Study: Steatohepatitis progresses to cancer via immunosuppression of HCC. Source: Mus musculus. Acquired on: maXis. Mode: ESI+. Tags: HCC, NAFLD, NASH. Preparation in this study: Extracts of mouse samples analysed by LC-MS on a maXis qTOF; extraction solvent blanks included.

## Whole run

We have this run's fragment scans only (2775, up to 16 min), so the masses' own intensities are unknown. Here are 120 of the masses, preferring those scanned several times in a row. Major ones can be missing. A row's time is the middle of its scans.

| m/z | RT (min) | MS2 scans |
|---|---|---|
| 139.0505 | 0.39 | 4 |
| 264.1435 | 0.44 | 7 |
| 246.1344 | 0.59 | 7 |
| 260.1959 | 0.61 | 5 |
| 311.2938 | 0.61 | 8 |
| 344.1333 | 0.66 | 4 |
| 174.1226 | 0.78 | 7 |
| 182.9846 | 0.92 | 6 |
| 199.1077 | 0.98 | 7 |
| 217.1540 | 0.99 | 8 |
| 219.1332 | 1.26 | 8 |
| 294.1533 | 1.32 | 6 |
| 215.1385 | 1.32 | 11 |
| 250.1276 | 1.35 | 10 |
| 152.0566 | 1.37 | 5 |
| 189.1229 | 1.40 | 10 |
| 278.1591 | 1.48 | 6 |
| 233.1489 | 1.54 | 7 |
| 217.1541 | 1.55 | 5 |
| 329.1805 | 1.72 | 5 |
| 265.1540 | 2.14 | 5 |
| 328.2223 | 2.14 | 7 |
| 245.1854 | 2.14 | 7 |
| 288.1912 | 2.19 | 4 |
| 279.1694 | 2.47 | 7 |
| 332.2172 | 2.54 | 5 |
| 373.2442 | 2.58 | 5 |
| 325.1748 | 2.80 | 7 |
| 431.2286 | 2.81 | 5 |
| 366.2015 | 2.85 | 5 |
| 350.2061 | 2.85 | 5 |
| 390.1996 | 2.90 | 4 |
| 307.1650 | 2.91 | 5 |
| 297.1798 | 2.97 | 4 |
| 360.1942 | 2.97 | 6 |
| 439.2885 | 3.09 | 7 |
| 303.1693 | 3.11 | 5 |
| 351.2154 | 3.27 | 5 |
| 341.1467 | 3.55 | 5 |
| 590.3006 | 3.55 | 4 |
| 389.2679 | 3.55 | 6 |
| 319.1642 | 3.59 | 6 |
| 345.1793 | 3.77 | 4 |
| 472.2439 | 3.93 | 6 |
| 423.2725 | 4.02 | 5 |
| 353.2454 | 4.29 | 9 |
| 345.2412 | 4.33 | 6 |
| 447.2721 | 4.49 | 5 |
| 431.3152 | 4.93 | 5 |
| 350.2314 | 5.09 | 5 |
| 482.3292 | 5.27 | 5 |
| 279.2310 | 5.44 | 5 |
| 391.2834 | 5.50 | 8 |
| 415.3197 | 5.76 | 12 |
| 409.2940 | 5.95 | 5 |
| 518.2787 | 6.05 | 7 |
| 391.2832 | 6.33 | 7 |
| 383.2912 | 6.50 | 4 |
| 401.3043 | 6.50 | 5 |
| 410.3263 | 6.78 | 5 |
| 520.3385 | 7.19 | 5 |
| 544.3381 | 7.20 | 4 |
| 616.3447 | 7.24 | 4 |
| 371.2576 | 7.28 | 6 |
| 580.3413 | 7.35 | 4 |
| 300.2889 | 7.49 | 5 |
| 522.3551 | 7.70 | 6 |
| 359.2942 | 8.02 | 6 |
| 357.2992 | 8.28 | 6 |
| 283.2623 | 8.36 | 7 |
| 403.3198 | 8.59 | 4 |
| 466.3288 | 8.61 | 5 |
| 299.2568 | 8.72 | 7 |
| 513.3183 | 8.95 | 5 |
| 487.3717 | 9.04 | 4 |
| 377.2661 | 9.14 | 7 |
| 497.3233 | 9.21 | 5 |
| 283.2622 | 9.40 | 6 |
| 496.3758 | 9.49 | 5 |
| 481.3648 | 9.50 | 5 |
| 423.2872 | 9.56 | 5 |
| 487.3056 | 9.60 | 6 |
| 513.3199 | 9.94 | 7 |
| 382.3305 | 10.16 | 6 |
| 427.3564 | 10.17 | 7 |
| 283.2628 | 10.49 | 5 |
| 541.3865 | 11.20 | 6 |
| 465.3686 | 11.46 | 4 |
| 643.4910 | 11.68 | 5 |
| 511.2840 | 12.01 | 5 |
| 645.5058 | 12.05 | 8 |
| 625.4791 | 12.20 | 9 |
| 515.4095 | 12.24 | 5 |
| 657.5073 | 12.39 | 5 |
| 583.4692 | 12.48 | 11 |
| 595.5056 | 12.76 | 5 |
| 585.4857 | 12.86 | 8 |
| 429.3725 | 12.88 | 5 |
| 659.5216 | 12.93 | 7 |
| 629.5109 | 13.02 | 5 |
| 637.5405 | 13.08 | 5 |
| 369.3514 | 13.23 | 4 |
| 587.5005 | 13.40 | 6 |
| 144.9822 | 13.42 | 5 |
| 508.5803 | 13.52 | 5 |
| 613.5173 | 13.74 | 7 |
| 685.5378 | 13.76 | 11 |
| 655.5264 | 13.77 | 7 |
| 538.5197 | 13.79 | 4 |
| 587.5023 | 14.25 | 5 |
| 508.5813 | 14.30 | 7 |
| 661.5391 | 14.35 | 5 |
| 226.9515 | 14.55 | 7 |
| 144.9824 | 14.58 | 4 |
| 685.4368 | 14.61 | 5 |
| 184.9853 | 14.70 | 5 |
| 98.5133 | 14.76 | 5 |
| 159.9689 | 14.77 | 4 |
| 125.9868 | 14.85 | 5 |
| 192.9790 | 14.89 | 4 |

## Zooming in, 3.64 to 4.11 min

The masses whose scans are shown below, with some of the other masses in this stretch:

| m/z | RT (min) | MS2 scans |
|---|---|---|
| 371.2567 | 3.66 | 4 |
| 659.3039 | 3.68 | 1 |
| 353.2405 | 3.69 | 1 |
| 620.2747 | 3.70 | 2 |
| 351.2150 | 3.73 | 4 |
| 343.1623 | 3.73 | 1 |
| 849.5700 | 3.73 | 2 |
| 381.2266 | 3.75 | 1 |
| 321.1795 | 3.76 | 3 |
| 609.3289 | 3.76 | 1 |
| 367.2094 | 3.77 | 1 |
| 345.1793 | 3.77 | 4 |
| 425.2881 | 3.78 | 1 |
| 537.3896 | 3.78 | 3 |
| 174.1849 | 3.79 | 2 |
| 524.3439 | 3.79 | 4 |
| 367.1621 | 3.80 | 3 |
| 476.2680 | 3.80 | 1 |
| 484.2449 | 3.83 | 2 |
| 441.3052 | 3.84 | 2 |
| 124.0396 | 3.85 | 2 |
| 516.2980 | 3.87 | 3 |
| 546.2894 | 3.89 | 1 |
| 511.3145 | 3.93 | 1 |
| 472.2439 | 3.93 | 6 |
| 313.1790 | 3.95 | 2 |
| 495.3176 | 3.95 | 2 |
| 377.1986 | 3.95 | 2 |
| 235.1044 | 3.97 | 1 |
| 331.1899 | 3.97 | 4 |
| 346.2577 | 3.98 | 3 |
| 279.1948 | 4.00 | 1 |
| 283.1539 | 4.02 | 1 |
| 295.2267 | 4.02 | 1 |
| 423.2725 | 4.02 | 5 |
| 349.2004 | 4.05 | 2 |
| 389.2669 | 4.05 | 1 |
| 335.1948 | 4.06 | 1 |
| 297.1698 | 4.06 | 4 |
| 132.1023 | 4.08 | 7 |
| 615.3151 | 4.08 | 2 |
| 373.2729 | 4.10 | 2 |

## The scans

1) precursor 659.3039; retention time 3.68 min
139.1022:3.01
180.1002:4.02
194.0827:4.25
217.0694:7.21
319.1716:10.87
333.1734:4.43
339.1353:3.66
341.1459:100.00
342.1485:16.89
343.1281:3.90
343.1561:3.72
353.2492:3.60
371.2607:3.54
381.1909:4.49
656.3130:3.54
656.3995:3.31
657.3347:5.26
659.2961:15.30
Best ion formula, uncertain: C34H44N4NaO8+. This ion alone may not settle the call. (p = 0.63).
Peak assignments:
  m/z 333.1734 C11H26N4NaO6+
  m/z 180.1002 C8H15NNaO2+

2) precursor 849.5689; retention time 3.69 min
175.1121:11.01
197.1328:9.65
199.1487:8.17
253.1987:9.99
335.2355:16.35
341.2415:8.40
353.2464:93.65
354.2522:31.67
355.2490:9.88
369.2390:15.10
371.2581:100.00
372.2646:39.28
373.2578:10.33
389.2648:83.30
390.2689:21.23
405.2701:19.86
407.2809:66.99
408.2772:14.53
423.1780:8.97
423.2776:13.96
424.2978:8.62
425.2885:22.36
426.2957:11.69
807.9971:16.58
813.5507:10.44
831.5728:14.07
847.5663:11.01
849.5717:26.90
The ion is C48H81O12+. (p = 1.00).
Peak assignments:
  m/z 813.5507 C48H77O10+ (loss of 2 H2O)
  m/z 426.2957 C24H42O6+•
  m/z 425.2885 C24H41O6+
  m/z 407.2809 C24H39O5+
  m/z 373.2578 C20H37O6+
  m/z 372.2646 C24H36O3+•
  m/z 371.2581 C24H35O3+
  m/z 353.2464 C24H33O2+
  m/z 335.2355 C24H31O+
  m/z 199.1487 C15H19+
  m/z 197.1328 C15H17+
  m/z 175.1121 C12H15O+

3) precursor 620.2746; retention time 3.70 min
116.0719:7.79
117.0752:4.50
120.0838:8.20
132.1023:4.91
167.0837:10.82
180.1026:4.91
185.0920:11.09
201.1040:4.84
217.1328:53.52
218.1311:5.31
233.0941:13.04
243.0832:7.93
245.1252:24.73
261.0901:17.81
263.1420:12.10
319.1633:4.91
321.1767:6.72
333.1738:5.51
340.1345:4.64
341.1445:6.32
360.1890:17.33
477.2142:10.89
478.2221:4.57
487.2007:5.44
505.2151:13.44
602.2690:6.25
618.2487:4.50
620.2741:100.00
C29H42N5O8S+; most likely C29H41N5O8S as [M+H]+. No structure assigned. (p = 0.94).
Peak assignments:
  m/z 620.2741 C29H42N5O8S+ precursor
  m/z 360.1890 C14H26N5O6+
  m/z 321.1767 C12H25N4O6+
  m/z 245.1252 C9H17N4O4+
  m/z 218.1311 C9H20N3OS+
  m/z 217.1328 C13H17N2O+
  m/z 185.0920 C8H13N2O3+
  m/z 180.1026 C10H14NO2+
  m/z 132.1023 C6H14NO2+
  m/z 120.0838 C5H14NS+
Chance of each structure for C29H41N5O8S [M+H]+:
  0.23 CSCCC(NC(=O)C(N)CCC(=O)O)C(=O)N1CCCC1C(=O)NC(Cc1ccccc1)C(=O)N1CCCC1C(=O)O (in silico)
  0.77 not listed

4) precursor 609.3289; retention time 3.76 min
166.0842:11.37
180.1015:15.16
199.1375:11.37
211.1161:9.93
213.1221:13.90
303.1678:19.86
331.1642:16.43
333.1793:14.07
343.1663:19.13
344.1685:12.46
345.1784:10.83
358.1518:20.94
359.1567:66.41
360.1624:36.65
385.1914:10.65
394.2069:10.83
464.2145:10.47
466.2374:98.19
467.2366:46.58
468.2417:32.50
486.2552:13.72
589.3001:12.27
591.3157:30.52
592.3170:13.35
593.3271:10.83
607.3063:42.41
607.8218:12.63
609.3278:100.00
C33H45N4O7+; most likely C33H44N4O7 as [M+H]+. No structure assigned. (p = 0.93).
Peak assignments:
  m/z 609.3278 C33H45N4O7+ precursor
  m/z 591.3157 C33H43N4O6+ (loss of H2O)
  m/z 466.2374 C31H32NO3+
  m/z 385.1914 C25H25N2O2+
  m/z 360.1624 C14H24N4O7+•
  m/z 359.1567 C14H23N4O7+
  m/z 358.1518 C19H22N2O5+•
  m/z 344.1685 C14H24N4O6+•
  m/z 343.1663 C19H23N2O4+
  m/z 331.1642 C18H23N2O4+
  m/z 180.1015 C10H14NO2+

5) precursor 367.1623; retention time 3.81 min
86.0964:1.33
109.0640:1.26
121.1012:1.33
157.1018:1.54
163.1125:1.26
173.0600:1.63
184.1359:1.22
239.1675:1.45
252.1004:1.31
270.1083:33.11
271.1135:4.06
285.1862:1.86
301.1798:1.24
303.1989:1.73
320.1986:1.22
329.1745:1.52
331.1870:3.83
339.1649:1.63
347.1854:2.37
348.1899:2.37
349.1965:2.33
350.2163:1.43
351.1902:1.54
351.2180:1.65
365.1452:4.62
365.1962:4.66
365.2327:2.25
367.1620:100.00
Best ion formula, uncertain: C19H24N2NaO4+. This scan alone may not settle the call.

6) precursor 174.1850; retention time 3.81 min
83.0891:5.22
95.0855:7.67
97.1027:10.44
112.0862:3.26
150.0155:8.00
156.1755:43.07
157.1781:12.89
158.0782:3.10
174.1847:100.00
C10H24NO+; most likely C10H23NO as [M+H]+. No structure assigned. (p = 0.96).
Peak assignments:
  m/z 174.1847 C10H24NO+ precursor
  m/z 156.1755 C10H22N+ (loss of H2O)
  m/z 95.0855 C7H11+

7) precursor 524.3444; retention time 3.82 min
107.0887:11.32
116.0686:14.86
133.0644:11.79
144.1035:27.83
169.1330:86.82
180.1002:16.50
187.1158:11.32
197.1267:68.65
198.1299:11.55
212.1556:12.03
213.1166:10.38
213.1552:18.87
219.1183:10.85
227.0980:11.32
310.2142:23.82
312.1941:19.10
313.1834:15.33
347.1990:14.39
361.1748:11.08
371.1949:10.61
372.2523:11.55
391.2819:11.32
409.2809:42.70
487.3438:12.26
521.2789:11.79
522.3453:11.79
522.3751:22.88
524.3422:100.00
Best ion formula, uncertain: C26H46N5O6+. This scan alone may not settle the call. (p = 0.77).
Peak assignments:
  m/z 524.3422 C26H46N5O6+ precursor
  m/z 409.2809 C21H37N4O4+
  m/z 391.2819 C19H39N2O6+
  m/z 371.1949 C16H27N4O6+
  m/z 312.1941 C17H28O5+•
  m/z 227.0980 C5H15N4O6+
  m/z 219.1183 C17H15+
  m/z 212.1556 C16H20+•
  m/z 197.1267 C8H15N5O+•
  m/z 169.1330 C9H17N2O+
  m/z 133.0644 C9H9O+
Chance of each structure for C26H45N5O6 [M+H]+:
  0.15 CC(C)CC(NC(=O)C(N)C(C)C)C(=O)N1CCCC1C(=O)NC(C(=O)N1CCCC1C(=O)O)C(C)C
  0.85 not listed

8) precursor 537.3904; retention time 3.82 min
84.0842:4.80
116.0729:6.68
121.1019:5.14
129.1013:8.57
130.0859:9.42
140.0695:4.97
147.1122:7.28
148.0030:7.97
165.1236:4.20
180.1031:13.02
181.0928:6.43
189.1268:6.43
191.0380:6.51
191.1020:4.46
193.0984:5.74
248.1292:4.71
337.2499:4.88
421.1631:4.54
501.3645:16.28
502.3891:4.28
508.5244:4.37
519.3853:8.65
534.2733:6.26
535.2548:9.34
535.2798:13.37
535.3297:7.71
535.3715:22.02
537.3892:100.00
Best ion formula, uncertain: C30H53N2O6+. This scan alone may not settle the call.

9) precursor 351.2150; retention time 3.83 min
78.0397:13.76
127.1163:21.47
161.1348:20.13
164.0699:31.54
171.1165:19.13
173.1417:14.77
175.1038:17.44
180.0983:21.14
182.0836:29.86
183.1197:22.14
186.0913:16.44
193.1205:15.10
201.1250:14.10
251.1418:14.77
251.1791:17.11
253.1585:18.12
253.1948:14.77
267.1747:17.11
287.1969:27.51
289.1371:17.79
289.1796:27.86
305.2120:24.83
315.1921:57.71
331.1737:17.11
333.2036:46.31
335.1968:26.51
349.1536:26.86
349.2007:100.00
The ion is C20H31O5+.

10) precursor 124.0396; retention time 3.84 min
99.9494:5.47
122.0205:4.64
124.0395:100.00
Best ion formula, uncertain: C6H6NO2+. This scan alone may not settle the call.

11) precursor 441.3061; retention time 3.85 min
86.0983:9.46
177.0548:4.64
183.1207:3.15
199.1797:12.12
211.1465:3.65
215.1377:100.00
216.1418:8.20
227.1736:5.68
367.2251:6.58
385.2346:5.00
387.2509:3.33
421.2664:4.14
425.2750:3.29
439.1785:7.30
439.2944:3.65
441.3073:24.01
The ion is C22H41N4O5+. This scan alone may not settle the call.

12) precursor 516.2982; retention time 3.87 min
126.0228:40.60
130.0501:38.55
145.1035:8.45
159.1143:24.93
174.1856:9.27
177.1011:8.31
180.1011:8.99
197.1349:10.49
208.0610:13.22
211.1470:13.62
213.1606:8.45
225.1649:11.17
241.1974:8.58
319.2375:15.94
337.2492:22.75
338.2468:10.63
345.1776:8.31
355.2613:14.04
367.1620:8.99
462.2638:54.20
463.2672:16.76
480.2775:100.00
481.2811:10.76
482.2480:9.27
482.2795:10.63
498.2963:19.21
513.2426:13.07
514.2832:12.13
The ion is C26H46NO7S+. (p = 1.00).
Peak assignments:
  m/z 480.2775 C26H42NO5S+ (loss of 2 H2O)
  m/z 338.2468 C23H32NO+
  m/z 241.1974 C15H29S+
  m/z 225.1649 C17H21+
  m/z 208.0610 C10H10NO4+
  m/z 197.1349 C12H21S+
  m/z 180.1011 C10H14NO2+
  m/z 174.1856 C10H24NO+
  m/z 130.0501 C5H8NO3+
  m/z 126.0228 C2H8NO3S+
Chance of each structure for C26H45NO7S [M+H]+:
  0.14 taurohyocholic acid, CC(CCC(=O)NCCS(=O)(=O)O)C1CCC2C3C(O)C(O)C4CC(O)CCC4(C)C3CCC12C
  0.09 CC(CCC(=O)NCCS(=O)(=O)O)C1CCC2C3(O)CCC4CC(O)CCC4(C)C3CC(O)C12C
  0.77 not listed

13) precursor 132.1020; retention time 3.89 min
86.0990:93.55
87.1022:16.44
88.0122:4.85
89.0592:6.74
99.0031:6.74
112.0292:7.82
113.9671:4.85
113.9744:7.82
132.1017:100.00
The ion is C6H14NO2+. This scan alone may not settle the call.

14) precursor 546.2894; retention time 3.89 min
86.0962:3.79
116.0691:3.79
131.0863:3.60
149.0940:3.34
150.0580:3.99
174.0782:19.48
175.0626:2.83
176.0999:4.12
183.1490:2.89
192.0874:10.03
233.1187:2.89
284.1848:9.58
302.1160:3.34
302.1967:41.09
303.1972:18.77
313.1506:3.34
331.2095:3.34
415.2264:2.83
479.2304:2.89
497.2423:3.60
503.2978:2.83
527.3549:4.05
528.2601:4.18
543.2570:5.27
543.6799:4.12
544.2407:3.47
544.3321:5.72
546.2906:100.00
Low-mass fragments fit 131.0863 C10H11+, 86.0962 C5H12N+.

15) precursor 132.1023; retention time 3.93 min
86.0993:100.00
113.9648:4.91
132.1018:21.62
Best ion formula, uncertain: C6H14NO2+. This scan alone may not settle the call.

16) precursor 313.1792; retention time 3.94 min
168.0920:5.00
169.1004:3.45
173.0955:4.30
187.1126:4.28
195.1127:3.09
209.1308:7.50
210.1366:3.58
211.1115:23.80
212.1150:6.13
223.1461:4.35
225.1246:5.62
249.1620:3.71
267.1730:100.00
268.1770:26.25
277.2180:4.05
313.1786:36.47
The ion is C20H25O3+. This scan alone may not settle the call. (p = 0.94).
Peak assignments:
  m/z 313.1786 C20H25O3+ precursor
  m/z 267.1730 C19H23O+ (loss of CH2O2)
  m/z 211.1115 C15H15O+
  m/z 187.1126 C13H15O+
  m/z 173.0955 C12H13O+

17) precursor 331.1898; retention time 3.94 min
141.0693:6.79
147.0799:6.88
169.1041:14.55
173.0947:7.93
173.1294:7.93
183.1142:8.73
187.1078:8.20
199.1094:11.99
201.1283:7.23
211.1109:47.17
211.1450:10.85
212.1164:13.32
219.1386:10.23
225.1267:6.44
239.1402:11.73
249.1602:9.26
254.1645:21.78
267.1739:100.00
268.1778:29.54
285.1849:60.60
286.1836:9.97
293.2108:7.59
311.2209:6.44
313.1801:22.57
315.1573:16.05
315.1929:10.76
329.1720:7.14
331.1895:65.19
The ion is C20H27O4+. This scan alone may not settle the call. (p = 0.98).
Peak assignments:
  m/z 331.1895 C20H27O4+ precursor
  m/z 313.1801 C20H25O3+ (loss of H2O)
  m/z 285.1849 C19H25O2+ (loss of CH2O2)
  m/z 267.1739 C19H23O+ (loss of CH2O2 + H2O)
  m/z 225.1267 C16H17O+
  m/z 219.1386 C14H19O2+
  m/z 211.1109 C15H15O+
  m/z 201.1283 C14H17O+
  m/z 147.0799 C10H11O+
  m/z 141.0693 C11H9+

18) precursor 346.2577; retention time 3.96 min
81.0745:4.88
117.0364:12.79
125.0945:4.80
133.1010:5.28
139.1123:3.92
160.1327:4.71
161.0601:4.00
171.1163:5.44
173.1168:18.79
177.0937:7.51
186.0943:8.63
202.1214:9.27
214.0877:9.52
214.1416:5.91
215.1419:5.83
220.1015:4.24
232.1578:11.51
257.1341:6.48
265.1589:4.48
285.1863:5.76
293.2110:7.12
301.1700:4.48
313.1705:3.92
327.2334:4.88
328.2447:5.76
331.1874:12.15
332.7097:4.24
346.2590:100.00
Best ion formula, uncertain: C18H36NO5+. The call may need more than this one scan.

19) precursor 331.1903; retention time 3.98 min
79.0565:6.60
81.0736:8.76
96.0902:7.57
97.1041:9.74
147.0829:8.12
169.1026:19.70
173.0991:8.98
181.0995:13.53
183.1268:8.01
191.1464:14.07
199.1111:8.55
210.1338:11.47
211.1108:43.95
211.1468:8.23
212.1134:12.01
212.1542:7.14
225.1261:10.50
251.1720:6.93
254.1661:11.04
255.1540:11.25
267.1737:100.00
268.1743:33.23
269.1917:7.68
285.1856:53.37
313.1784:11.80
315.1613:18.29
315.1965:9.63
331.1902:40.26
The ion is C20H27O4+. This scan alone may not settle the call. (p = 0.98).
Peak assignments:
  m/z 331.1902 C20H27O4+ precursor
  m/z 313.1784 C20H25O3+ (loss of H2O)
  m/z 285.1856 C19H25O2+ (loss of CH2O2)
  m/z 269.1917 C19H25O+ (loss of CH2O3)
  m/z 267.1737 C19H23O+ (loss of CH2O2 + H2O)
  m/z 254.1661 C18H22O+•
  m/z 211.1108 C15H15O+
  m/z 199.1111 C14H15O+

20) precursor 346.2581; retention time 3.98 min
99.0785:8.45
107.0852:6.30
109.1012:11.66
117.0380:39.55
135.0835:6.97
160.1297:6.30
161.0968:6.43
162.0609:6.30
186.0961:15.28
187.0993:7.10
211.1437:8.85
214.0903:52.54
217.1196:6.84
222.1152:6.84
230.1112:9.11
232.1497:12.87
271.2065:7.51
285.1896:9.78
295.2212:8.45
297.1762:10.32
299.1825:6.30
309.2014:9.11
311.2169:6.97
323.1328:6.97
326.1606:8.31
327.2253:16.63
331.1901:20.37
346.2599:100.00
Low-mass fragments fit 109.1012 C8H13+, 107.0852 C8H11+.

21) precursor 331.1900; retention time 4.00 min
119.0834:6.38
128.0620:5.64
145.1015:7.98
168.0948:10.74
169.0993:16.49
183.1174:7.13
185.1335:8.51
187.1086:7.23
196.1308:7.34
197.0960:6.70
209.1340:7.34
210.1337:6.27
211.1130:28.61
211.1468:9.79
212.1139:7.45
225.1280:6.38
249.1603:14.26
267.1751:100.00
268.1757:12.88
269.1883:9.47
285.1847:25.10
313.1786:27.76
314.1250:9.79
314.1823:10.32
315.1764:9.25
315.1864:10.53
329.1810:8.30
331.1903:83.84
C20H27O4+; most likely C20H26O4 as [M+H]+. No structure assigned. (p = 0.79).
Peak assignments:
  m/z 331.1903 C20H27O4+ precursor
  m/z 313.1786 C20H25O3+ (loss of H2O)
  m/z 285.1847 C19H25O2+ (loss of CH2O2)
  m/z 267.1751 C19H23O+ (loss of CH2O2 + H2O)
  m/z 225.1280 C16H17O+
  m/z 211.1130 C15H15O+
  m/z 197.0960 C14H13O+
  m/z 185.1335 C14H17+
  m/z 183.1174 C14H15+
  m/z 145.1015 C11H13+

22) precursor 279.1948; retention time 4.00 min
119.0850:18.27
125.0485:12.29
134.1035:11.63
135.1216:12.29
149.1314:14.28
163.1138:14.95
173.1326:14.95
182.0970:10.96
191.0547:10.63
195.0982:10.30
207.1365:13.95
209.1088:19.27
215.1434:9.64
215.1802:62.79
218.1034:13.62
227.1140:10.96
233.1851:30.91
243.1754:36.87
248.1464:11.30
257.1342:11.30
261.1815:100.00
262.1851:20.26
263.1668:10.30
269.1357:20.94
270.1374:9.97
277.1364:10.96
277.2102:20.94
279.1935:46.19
The ion is C17H27O3+.

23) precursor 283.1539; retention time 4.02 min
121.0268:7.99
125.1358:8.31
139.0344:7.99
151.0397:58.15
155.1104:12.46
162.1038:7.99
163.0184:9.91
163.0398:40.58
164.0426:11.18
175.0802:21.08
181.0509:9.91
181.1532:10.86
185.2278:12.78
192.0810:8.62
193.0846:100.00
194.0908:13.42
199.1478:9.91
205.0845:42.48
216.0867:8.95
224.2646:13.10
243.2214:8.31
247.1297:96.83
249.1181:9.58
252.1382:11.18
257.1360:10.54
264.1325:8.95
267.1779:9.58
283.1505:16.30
The ion is C15H23O5+.

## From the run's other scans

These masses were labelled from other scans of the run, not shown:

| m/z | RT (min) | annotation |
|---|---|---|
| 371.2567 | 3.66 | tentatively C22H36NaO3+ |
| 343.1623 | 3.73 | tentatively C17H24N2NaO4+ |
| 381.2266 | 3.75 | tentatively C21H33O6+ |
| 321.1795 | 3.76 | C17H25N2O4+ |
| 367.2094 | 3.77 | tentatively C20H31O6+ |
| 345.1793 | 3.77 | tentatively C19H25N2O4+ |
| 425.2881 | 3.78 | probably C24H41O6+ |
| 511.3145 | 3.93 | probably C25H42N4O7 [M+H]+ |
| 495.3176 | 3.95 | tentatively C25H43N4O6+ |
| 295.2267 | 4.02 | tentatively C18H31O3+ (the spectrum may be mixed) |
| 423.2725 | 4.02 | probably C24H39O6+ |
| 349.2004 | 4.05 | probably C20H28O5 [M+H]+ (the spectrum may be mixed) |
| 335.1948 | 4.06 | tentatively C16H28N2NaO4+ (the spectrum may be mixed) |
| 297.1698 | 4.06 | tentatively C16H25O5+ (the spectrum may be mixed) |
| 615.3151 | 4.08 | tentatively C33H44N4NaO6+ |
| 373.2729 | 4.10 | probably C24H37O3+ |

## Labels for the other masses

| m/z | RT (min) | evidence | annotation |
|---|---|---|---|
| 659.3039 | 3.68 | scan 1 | tentatively C34H44N4NaO8+ |
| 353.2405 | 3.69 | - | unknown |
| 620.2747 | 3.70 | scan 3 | probably C29H41N5O8S [M+H]+ |
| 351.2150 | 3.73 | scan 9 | probably C20H31O5+ |
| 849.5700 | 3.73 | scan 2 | C48H81O12+ |
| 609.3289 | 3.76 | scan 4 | probably C33H44N4O7 [M+H]+ |
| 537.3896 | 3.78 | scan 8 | tentatively C30H53N2O6+ |
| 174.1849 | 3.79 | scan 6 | probably C10H23NO [M+H]+ |
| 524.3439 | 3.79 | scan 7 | tentatively C26H46N5O6+ |
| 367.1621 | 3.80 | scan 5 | tentatively C19H24N2NaO4+ |
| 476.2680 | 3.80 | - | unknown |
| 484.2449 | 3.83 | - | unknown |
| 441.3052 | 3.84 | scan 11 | probably C22H41N4O5+ |
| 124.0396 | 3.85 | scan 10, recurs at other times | tentatively C6H6NO2+ (perhaps background, or a peak's tail) |
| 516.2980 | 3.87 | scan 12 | C26H46NO7S+ |
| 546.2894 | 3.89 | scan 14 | unknown |
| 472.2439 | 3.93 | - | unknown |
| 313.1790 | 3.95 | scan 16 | probably C20H25O3+ |
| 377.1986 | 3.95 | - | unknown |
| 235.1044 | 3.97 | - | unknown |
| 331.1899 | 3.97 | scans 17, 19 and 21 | probably C20H26O4 [M+H]+ |
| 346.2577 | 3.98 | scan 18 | tentatively C18H36NO5+ |
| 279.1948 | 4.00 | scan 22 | probably C17H27O3+ |
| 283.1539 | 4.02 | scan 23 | probably C15H23O5+ |
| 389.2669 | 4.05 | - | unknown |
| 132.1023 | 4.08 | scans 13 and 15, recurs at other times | probably C6H14NO2+ (perhaps background, or a peak's tail) |